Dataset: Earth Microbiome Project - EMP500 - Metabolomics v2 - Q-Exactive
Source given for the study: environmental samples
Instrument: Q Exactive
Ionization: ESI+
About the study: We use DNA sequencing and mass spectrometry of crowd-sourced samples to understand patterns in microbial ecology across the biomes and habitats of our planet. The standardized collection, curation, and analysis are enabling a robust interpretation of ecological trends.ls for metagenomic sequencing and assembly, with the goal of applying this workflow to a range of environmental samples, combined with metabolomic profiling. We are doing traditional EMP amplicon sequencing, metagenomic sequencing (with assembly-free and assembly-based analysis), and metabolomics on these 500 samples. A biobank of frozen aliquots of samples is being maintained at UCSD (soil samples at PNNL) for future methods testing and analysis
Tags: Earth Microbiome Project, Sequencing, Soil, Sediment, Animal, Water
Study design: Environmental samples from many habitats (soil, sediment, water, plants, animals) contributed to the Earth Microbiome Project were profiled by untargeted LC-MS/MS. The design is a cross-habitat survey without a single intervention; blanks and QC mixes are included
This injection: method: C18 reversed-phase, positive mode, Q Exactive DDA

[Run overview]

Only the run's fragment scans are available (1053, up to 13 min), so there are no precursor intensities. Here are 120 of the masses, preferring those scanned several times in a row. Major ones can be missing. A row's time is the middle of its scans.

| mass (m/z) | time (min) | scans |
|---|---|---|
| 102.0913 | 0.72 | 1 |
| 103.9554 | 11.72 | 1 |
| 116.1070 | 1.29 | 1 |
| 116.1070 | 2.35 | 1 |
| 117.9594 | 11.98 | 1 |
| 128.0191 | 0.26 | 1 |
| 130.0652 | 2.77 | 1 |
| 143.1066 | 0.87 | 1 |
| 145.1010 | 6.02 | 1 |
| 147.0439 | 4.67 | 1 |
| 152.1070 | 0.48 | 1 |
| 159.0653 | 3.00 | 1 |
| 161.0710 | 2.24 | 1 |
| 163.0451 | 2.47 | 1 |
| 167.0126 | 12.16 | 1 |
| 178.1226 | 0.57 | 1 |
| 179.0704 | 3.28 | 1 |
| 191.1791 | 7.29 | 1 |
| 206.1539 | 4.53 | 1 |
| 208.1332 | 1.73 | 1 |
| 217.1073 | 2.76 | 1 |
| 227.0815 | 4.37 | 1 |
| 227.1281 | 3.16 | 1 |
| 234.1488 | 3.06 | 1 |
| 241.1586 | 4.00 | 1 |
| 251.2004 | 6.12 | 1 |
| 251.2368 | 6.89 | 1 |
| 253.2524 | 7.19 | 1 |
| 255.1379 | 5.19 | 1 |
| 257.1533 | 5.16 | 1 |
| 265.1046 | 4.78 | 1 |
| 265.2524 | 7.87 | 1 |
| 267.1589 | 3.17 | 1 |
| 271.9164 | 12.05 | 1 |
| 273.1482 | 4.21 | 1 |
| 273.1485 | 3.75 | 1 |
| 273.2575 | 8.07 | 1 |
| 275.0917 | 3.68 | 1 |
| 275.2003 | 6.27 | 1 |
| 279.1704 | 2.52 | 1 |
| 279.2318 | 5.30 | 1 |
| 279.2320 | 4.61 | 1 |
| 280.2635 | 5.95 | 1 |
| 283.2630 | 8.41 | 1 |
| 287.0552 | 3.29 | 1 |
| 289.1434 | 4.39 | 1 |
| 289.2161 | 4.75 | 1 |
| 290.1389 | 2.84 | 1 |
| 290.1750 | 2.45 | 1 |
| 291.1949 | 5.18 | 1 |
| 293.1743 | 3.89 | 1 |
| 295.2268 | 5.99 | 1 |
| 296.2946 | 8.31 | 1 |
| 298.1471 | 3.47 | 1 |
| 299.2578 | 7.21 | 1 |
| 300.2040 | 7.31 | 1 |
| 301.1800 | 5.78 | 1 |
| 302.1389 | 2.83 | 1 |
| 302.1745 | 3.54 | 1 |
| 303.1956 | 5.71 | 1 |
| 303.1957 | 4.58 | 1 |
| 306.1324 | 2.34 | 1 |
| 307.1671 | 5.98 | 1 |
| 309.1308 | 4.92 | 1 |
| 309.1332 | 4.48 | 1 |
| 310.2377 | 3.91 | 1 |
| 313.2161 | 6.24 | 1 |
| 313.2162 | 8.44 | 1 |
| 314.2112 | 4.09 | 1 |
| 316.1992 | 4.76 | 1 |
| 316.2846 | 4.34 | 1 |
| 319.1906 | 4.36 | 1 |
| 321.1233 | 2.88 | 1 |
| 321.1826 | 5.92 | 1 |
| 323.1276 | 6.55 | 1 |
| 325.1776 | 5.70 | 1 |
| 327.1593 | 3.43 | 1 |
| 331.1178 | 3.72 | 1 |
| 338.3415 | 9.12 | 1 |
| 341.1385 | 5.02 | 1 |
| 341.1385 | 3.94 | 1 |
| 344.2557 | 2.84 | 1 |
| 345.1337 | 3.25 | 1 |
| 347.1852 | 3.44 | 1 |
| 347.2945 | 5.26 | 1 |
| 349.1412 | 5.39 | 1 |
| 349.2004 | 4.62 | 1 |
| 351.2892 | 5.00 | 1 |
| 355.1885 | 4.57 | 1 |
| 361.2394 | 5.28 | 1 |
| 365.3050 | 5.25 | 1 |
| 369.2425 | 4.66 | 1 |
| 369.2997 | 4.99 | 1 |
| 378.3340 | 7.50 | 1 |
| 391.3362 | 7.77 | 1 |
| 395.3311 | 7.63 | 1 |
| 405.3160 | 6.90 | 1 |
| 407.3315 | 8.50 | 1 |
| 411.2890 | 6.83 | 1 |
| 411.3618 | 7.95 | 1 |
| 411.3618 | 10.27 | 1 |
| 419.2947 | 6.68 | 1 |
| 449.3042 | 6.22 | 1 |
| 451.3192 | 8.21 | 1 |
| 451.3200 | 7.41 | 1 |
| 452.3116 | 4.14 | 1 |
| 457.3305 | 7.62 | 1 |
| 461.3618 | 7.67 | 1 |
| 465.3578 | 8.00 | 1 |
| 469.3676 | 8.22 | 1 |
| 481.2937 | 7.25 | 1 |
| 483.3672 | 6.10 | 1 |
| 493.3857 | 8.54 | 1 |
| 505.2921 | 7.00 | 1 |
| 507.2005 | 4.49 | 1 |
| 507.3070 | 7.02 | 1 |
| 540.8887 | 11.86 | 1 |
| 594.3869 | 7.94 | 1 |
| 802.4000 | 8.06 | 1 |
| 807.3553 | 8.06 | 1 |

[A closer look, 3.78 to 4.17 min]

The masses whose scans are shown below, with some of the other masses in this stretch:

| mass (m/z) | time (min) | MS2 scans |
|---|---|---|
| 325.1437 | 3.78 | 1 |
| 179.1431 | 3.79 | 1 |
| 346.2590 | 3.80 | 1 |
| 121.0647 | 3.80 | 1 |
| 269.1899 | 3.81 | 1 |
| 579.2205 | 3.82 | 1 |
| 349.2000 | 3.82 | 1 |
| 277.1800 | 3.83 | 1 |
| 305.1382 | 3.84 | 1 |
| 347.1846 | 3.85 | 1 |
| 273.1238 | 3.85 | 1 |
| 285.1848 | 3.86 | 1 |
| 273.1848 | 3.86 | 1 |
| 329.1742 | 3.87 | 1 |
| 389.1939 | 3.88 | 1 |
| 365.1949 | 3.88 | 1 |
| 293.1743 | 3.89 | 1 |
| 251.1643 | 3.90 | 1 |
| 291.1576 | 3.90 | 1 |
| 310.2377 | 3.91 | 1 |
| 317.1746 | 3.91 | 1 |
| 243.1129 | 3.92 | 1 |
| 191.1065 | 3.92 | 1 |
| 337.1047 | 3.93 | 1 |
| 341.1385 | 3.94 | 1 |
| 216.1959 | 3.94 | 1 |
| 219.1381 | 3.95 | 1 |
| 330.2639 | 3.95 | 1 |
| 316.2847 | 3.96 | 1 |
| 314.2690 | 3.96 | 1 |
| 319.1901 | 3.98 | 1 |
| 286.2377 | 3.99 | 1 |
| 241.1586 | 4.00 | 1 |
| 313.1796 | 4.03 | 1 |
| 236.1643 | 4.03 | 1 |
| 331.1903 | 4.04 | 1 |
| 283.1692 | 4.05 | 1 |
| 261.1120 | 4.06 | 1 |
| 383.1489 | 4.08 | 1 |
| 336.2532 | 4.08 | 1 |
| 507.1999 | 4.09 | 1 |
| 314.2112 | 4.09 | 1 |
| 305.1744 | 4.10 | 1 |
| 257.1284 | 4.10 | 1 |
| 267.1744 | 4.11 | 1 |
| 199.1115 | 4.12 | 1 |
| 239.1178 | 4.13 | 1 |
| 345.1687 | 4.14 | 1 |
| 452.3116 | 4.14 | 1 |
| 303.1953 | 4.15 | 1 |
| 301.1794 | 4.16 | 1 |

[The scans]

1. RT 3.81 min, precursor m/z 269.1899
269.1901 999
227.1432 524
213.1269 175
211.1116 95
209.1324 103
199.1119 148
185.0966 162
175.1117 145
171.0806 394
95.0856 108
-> Composition C19H25O+; not identified further.

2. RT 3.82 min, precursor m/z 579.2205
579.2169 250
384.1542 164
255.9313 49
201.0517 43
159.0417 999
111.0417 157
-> Tentative formulas, best first: C30H36NaO10+, score 0.36. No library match.

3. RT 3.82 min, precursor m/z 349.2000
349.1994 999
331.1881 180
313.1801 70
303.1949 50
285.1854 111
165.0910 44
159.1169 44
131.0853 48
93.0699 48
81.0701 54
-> Losses from the precursor: CH2O2 to 303.1949. Ion formula probably C20H29O5+.

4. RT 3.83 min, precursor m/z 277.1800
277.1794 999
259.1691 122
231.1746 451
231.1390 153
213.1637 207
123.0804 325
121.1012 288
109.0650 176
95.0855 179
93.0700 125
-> Composition C17H25O3+; not identified further.
Candidates for C17H24O3 [M+H]+, with the chance of each:
- 13-Keto-8(14)-Podocarpen-18-oic acid, CC1(C(=O)O)CCCC2(C)C3CCC(=O)C=C3CCC12 (44%)
- something else (56%)

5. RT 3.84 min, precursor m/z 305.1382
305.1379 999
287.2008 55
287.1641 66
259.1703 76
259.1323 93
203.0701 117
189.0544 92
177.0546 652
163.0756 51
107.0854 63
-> Ion C17H21O5+, likely [M+H]+ of C17H20O5; structure open. Likely class: Prenol lipids.
Candidates for C17H20O5 [M+H]+, with the chance of each:
- CC1(C(=O)O)CCCC2(C)c3cc(O)c(O)cc3C(=O)CC12 (in silico) (9%)
- CC1(C(=O)O)CCCC2(C)c3ccc(O)c(O)c3C(=O)CC12 (in silico) (6%)
- something else (85%)

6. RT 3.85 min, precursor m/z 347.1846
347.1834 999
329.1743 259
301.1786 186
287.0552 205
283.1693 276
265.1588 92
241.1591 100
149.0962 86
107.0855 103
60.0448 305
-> Losses from the precursor: H2O to 329.1743, CH2O2 to 301.1786, CH2O2 + H2O to 283.1693. Ion formula probably C20H27O5+.

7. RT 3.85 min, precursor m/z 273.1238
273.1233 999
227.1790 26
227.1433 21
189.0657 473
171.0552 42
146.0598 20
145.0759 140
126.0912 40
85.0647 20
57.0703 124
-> Ion C15H17N2O3+, likely [M+H]+ of C15H16N2O3; structure open.

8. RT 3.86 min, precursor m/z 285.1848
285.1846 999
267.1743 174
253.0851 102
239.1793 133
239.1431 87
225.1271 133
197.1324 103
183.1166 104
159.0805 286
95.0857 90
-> Composition C19H25O2+; not identified further.

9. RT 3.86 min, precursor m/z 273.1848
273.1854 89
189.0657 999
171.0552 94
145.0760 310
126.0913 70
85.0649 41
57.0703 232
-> Composition C18H25O2+; not identified further. This scan alone may not settle the call.

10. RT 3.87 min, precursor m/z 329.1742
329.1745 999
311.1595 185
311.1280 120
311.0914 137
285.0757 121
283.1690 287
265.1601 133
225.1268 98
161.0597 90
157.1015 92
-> Losses from the precursor: CH2O2 to 283.1690. Tentatively Crocetin, CC(C=CC=C(C)C(=O)O)=CC=CC=C(C)C=CC=C(C)C(=O)O (C20H24O4, [M+H]+).
Candidates for C20H24O4 [M+H]+, with the chance of each:
- Crocetin, CC(C=CC=C(C)C(=O)O)=CC=CC=C(C)C=CC=C(C)C(=O)O (69%)
- something else (31%)

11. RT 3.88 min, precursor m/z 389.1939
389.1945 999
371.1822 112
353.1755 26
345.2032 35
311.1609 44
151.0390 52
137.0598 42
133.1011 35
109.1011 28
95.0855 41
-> Losses from the precursor: CO2 to 345.2032. Tentative formulas, best first: C20H30NaO6+, score 0.53. Top candidate: [M+Na]+ of C20H30O6. Assuming C20H30NaO6+: fragment formulas: 371.1822 C20H28NaO5+, 151.0390 C8H7O3+. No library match.

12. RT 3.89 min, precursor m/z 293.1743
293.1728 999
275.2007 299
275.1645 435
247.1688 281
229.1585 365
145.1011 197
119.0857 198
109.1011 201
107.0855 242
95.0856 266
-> Losses from the precursor: H2O to 275.1645, CH2O2 to 247.1688, CH2O2 + H2O to 229.1585. Fragments with one fitting formula: 119.0857 C9H11+, 109.1011 C8H13+, 107.0855 C8H11+, 95.0856 C7H11+. No confident formula. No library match.

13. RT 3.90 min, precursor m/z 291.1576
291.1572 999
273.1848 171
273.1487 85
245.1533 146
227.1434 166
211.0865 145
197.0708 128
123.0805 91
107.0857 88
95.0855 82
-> Losses from the precursor: CH2O2 to 245.1533. Fragments with one fitting formula: 123.0805 C8H11O+, 107.0857 C8H11+, 95.0855 C7H11+. No confident formula. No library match.

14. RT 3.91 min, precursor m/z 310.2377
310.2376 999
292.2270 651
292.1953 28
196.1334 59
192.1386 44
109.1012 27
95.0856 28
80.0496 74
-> Composition C18H32NO3+; not identified further.

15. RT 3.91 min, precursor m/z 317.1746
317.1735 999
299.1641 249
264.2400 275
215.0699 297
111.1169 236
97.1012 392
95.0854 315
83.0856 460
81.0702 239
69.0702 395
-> Assigned product ions: 299.1641 C19H23O3+, 215.0699 C13H11O3+, 97.1012 C7H13+, 95.0854 C7H11+, 83.0856 C6H11+, 69.0702 C5H9+. Composition C19H25O4+; not identified further.

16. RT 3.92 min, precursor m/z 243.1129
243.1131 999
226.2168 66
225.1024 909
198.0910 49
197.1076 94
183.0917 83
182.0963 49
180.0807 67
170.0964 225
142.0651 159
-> Fragment formulas: 225.1024 C14H13N2O+, 170.0964 C12H12N+, 142.0651 C10H8N+. Ion C14H15N2O2+, likely [M+H]+ of C14H14N2O2; structure open.

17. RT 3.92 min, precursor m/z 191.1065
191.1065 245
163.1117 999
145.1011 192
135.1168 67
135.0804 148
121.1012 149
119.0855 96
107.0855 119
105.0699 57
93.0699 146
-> Composition C12H15O2+; not identified further.

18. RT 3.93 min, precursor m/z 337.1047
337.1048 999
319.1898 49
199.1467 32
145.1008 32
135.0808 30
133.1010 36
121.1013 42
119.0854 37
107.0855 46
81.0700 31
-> Ion formula probably C18H18NaO5+. This spectrum alone may not be enough to confirm it.

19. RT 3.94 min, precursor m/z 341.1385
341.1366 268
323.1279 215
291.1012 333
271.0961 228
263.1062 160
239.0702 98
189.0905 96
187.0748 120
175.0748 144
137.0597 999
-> Assigned product ions: 291.1012 C19H15O3+, 137.0597 C8H9O2+. Composition C20H21O5+; not identified further.

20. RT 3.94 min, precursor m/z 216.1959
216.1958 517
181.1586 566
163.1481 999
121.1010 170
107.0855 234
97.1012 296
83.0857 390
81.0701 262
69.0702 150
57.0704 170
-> Composition C12H26NO2+; not identified further.

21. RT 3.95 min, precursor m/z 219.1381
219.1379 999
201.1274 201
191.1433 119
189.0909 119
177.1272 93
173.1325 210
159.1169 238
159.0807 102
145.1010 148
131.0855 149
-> Peaks explained: 201.1274 C14H17O+, 191.1433 C13H19O+, 189.0909 C12H13O2+, 173.1325 C13H17+. Composition C14H19O2+; not identified further.

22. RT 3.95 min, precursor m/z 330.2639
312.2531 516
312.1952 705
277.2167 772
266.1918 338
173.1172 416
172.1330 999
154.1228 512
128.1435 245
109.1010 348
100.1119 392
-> Losses from the precursor: H2O to 312.2531. Fragments with one fitting formula: 173.1172 C9H17O3+, 172.1330 C9H18NO2+, 154.1228 C9H16NO+, 109.1010 C8H13+, 100.1119 C6H14N+. No confident formula. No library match.

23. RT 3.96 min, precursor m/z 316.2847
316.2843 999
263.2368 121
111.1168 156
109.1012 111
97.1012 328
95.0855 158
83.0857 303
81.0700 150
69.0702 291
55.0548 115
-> Peaks explained: 97.1012 C7H13+, 83.0857 C6H11+. Ion C18H38NO3+, likely [M+NH4]+ of C18H34O3; structure open.

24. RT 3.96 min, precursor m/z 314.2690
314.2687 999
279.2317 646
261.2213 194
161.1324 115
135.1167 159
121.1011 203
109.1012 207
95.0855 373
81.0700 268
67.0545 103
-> Losses from the precursor: H2O + NH3 to 279.2317. Ion C18H36NO3+, likely [M+NH4]+ of C18H32O3; structure open.

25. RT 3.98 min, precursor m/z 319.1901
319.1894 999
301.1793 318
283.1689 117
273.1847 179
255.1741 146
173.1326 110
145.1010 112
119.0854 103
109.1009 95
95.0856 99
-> Assigned product ions: 301.1793 C19H25O3+, 273.1847 C18H25O2+, 255.1741 C18H23O+. Composition C19H27O4+; not identified further.

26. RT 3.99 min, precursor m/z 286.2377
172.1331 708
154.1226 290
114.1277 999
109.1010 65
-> Ion C16H32NO3+, likely [M+H]+ of C16H31NO3; structure open.

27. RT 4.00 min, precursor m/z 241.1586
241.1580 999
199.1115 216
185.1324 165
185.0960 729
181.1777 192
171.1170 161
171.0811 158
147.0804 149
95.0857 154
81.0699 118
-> Composition C17H21O+; not identified further.

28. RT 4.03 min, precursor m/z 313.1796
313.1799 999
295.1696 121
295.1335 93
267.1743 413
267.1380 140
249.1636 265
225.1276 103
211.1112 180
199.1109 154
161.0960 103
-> Composition C20H25O3+; not identified further.

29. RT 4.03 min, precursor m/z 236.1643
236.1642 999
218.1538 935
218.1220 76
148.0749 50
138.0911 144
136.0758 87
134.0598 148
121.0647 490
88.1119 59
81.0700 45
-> Assigned product ions: 218.1538 C14H20NO+, 121.0647 C8H9O+. Ion C14H22NO2+, likely [M+H]+ of C14H21NO2; structure open. Likely class: Phenols.

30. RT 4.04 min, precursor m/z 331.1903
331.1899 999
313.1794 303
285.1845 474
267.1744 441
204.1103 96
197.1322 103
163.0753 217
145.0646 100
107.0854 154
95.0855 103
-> Assigned ions: 313.1794 C20H25O3+, 285.1845 C19H25O2+, 267.1744 C19H23O+, 163.0753 C10H11O2+. Composition C20H27O4+; not identified further.

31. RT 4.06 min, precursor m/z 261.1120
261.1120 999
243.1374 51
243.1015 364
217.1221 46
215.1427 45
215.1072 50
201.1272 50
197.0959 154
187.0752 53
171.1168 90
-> Composition C15H17O4+; not identified further.

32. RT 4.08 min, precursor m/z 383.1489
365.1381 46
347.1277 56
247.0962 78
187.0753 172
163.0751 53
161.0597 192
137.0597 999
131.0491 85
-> Assigned product ions: 347.1277 C22H19O4+, 247.0962 C14H15O4+, 187.0753 C12H11O2+, 161.0597 C10H9O2+, 137.0597 C8H9O2+, 131.0491 C9H7O+. Composition C22H23O6+; not identified further.

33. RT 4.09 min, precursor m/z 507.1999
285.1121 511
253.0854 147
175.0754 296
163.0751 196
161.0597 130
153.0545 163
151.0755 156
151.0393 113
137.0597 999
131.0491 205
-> Ion C29H31O8+, likely [M+H]+ of C29H30O8; structure open.

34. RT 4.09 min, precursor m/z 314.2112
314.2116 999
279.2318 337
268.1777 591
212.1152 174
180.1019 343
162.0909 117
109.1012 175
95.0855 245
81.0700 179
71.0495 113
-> Fragment formulas: 180.1019 C10H14NO2+, 162.0909 C10H12NO+, 109.1012 C8H13+, 95.0855 C7H11+, 81.0700 C6H9+, 71.0495 C4H7O+. Ion formula probably C20H28NO2+.

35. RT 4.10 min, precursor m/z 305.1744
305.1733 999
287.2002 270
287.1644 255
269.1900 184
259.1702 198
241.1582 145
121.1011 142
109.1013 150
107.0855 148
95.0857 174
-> Losses from the precursor: H2O to 287.1644, CH2O2 + H2O to 241.1582. Composition C18H25O4+; not identified further.

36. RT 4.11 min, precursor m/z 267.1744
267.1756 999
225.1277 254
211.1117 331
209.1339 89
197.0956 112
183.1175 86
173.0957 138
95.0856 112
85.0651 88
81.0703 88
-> Losses from the precursor: C3H6 to 225.1277, C4H8 to 211.1117. Assigned ions: 225.1277 C16H17O+, 211.1117 C15H15O+. [M+H-H2O]+ of C19H24O2; probably Methyltrienolone, CC1(O)CCC2C3CCC4=CC(=O)CCC4=C3C=CC21C or a near isomer.
Candidates, with the chance of each:
- Methyltrienolone, CC1(O)CCC2C3CCC4=CC(=O)CCC4=C3C=CC21C as [M+H-H2O]+ (48%)
- CC1(O)CCC2C3CCC4=CCC(=O)CC4=C3C=CC21C as [M+H-H2O]+ (10%)
- CC1CC=C2C3=C(CCC21)C1(C)CCC(=O)C=C1C=C3 as [M+H]+ (8%)
- C=CC1(C)C=C2C(=O)CC3C(=C)C=CCC3(C)C2(O)CC1 as [M+H-H2O]+ (in silico) (4%)
- something else (30%)

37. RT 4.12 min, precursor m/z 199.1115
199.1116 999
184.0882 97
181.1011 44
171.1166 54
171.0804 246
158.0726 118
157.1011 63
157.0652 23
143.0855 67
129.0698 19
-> Composition C14H15O+; not identified further.

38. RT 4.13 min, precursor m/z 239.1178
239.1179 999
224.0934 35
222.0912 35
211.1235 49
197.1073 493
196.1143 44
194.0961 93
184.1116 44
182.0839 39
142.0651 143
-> Composition C15H15N2O+; not identified further. Likely class: Indoles and derivatives.

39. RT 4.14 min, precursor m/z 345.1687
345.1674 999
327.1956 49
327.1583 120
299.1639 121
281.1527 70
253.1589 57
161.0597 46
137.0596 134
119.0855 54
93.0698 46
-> Losses from the precursor: H2O to 327.1583, CH2O2 to 299.1639, CH2O2 + H2O to 281.1527. Tentative formulas, best first: C20H25O5+, score 0.89. Assuming C20H25O5+: assigned product ions: 327.1583 C20H23O4+, 299.1639 C19H23O3+, 281.1527 C19H21O2+, 253.1589 C18H21O+, 137.0596 C8H9O2+, 119.0855 C9H11+. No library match. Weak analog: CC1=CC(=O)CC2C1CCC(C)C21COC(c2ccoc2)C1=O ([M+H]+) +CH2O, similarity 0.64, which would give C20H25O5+.

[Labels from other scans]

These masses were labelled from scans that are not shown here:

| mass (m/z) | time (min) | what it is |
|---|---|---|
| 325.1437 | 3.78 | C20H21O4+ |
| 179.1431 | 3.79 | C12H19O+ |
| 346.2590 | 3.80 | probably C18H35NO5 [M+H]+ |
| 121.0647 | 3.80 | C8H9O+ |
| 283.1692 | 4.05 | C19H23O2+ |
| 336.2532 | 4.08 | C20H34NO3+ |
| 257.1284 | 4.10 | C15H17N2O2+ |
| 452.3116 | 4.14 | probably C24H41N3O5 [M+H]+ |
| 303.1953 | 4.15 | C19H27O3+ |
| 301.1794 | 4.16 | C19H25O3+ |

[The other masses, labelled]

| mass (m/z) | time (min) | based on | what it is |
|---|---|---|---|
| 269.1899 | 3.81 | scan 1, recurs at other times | C19H25O+ (perhaps background, or a peak's tail) |
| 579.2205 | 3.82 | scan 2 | no label |
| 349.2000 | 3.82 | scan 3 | tentatively C20H29O5+ |
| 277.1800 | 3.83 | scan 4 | C17H25O3+ |
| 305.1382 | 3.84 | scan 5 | probably C17H20O5 [M+H]+ |
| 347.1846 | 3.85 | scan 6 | tentatively C20H27O5+ |
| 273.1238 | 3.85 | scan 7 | probably C15H16N2O3 [M+H]+ |
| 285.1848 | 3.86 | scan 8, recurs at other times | C19H25O2+ (perhaps background, or a peak's tail) |
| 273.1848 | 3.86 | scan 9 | probably C18H25O2+ |
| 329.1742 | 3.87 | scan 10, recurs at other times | tentatively Crocetin, C20H24O4 [M+H]+ (perhaps background, or a peak's tail) |
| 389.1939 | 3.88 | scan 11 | no label |
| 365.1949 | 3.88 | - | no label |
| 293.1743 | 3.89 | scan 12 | no label |
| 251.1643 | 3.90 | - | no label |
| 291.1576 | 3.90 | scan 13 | no label |
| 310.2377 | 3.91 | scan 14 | C18H32NO3+ |
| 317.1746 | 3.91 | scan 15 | C19H25O4+ |
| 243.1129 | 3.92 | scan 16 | probably C14H14N2O2 [M+H]+ |
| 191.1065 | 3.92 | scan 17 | C12H15O2+ |
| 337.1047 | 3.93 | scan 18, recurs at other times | tentatively C18H18NaO5+ (perhaps background, or a peak's tail) |
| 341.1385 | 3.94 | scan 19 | C20H21O5+ |
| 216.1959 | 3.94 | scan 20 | C12H26NO2+ |
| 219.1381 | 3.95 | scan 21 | C14H19O2+ |
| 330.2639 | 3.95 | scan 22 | no label |
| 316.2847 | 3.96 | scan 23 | probably C18H34O3 [M+NH4]+ |
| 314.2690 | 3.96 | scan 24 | probably C18H32O3 [M+NH4]+ |
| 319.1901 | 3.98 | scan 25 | C19H27O4+ |
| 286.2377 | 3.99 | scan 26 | probably C16H31NO3 [M+H]+ |
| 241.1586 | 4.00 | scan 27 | C17H21O+ |
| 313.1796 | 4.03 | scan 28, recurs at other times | C20H25O3+ (perhaps background, or a peak's tail) |
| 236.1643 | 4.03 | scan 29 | probably C14H21NO2 [M+H]+ |
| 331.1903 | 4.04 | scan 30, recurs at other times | C20H27O4+ (perhaps background, or a peak's tail) |
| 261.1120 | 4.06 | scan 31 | C15H17O4+ |
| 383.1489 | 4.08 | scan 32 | C22H23O6+ |
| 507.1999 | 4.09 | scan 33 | probably C29H30O8 [M+H]+ |
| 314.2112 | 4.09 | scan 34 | tentatively C20H28NO2+ |
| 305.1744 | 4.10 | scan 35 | C18H25O4+ |
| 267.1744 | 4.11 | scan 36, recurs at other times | likely Methyltrienolone or an isomer, C19H24O2 [M+H-H2O]+ (perhaps background, or a peak's tail) |
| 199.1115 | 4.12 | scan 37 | C14H15O+ |
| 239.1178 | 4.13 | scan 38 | C15H15N2O+ |
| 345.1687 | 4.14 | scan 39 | no label |